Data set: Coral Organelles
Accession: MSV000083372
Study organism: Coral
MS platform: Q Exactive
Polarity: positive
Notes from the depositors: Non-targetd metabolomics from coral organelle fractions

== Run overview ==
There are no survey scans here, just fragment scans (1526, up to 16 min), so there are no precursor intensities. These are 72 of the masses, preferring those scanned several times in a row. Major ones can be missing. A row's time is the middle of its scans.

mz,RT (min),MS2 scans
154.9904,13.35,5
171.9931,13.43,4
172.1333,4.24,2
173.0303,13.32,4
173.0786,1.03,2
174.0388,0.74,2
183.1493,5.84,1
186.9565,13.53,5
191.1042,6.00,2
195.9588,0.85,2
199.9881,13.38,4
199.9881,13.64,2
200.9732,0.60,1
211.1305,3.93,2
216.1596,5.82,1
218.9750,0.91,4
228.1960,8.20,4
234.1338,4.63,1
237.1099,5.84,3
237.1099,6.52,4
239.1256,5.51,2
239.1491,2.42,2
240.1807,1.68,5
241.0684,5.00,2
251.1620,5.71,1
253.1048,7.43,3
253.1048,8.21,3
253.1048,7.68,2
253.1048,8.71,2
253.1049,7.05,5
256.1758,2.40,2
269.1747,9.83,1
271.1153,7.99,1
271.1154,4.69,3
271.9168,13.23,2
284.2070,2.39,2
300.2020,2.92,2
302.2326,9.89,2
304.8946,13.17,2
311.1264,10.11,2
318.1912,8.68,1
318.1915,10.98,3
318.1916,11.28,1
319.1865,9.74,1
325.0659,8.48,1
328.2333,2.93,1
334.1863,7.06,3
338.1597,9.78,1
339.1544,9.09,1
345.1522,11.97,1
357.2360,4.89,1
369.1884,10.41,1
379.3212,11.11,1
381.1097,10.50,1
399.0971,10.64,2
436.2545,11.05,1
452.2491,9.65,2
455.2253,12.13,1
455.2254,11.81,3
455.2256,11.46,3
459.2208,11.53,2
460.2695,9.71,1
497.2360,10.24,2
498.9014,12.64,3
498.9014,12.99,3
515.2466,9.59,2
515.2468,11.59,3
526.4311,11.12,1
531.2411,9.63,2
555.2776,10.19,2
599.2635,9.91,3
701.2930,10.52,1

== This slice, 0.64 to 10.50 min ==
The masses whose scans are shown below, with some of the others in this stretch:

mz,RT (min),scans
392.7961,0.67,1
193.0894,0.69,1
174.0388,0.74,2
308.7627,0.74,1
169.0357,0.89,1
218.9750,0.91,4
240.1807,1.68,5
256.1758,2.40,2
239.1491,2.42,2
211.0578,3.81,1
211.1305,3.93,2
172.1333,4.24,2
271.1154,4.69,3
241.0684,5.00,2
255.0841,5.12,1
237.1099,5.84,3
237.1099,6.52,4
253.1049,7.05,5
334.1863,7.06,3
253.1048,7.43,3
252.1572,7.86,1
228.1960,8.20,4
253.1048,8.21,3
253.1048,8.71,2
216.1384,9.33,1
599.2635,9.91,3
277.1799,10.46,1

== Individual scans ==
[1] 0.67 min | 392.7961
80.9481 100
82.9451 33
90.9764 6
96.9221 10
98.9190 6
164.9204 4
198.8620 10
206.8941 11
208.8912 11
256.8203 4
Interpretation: Reads as inorganic or metal-containing ion. (p = 0.80)

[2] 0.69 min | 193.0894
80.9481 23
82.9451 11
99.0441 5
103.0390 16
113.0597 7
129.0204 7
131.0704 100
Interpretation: Likely formula C8H17O3S ([M]+, ion C8H17O3S+). (p = 0.72).
Candidates for C8H17O3S [M]+, with the chance of each: COC(=O)CC(O)CC[S+](C)C (in silico) (0.14); none of these (0.86)
Peak formulas, by exact mass: m/z 99.0441 C5H7O2+; m/z 103.0390 C4H7O3+ loss of C4H10S; m/z 113.0597 C6H9O2+; m/z 131.0704 C6H11O3+ loss of C2H6S

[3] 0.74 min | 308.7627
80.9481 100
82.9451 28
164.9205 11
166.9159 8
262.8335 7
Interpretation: Reads as inorganic or metal-containing ion. (p = 0.80)

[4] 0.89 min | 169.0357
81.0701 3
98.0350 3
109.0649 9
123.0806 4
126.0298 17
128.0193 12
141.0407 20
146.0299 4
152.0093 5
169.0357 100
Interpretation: Best ion formula, uncertain: C5H5N4O3+. This spectrum alone may not be enough to confirm it. (p = 0.76).
Candidates for C5H4N4O3 [M+H]+, with the chance of each: Uric acid, O=c1[nH]c(=O)c2[nH]c(O)nc2[nH]1 (0.44); 2,4-dihydro-1H-pyrazolo[4,3-d]pyrimidine-3,5,7-trione, O=c1[nH]c(=O)c2[nH][nH]c(=O)c2[nH]1 (0.12); 5-amino-3,6-dihydro-[1,3]oxazolo[4,5-d]pyrimidine-2,7-dione, Nc1nc2[nH]c(=O)oc2c(=O)[nH]1 (0.04); none of these (0.40)
Peak formulas, by exact mass: m/z 98.0350 C3H4N3O+ loss of C2HNO2; m/z 126.0298 C4H4N3O2+ loss of HNCO; m/z 141.0407 C4H5N4O2+ loss of CO; m/z 169.0357 precursor

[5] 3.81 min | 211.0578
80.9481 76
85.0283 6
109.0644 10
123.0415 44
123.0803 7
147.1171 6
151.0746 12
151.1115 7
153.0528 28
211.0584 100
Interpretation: Low-mass fragments fit 85.0283 C4H5O2+. Formula: undetermined. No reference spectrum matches.

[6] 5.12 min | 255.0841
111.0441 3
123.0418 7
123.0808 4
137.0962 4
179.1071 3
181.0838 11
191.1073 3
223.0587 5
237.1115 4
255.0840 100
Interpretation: Best ion formula, uncertain: C10H16NaO6+. (p = 0.89).
Candidates for C10H16O6 [M+Na]+, with the chance of each: trimethyl butane-1,2,3-tricarboxylate, COC(=O)CC(C(=O)OC)C(C)C(=O)OC (0.13); none of these (0.87)
Peak formulas, by exact mass: m/z 111.0441 C6H7O2+; m/z 137.0962 C9H13O+; m/z 181.0838 C8H14NaO3+ loss of C2H2O3; m/z 223.0587 C9H12NaO5+ loss of CH4O; m/z 255.0840 precursor

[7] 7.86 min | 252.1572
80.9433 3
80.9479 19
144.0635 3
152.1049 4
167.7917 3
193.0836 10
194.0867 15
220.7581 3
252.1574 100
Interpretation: Best ion formula, uncertain: C12H23NNaO3+.

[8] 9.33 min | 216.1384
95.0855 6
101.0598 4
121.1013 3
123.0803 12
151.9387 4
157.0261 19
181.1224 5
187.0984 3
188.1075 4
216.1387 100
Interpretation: Best ion formula, uncertain: C14H18NO+.

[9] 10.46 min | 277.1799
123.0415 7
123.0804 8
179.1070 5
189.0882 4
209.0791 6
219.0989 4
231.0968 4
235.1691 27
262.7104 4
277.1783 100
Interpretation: Losses from the precursor: C2H2O to 235.1691. Tentative formulas, best first: C17H25O3+ 0.37. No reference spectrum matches.

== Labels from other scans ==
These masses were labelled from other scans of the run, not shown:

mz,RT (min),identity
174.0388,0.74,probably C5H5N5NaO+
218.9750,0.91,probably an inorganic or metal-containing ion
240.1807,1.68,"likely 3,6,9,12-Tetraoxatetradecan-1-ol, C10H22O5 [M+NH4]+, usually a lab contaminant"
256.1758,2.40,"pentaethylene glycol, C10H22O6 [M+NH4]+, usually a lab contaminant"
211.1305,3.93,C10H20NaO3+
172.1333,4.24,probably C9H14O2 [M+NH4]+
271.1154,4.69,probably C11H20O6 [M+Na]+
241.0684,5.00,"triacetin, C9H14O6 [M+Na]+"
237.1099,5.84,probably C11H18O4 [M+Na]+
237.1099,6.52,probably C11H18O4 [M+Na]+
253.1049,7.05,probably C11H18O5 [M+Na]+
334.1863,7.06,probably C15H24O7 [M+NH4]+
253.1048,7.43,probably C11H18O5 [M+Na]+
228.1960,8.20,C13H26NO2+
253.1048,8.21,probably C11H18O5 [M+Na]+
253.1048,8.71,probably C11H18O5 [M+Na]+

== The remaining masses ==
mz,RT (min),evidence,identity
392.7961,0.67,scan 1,probably an inorganic or metal-containing ion
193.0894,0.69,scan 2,probably C8H17O3S [M]+
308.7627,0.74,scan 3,probably an inorganic or metal-containing ion
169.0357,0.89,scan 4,tentatively C5H5N4O3+
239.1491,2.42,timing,"probably [M+H]+ of the molecule that gives 256.1758 (pentaethylene glycol), usually a lab contaminant"
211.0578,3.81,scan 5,unassigned
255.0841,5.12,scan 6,tentatively C10H16NaO6+
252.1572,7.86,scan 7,tentatively C12H23NNaO3+
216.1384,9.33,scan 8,tentatively C14H18NO+
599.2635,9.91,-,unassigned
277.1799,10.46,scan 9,unassigned

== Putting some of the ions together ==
- At 2.40 min, 2 masses probably come from one molecule, pentaethylene glycol (C10H22O6), usually a lab contaminant: 256.1758 [M+NH4]+ and 239.1491 [M+H]+.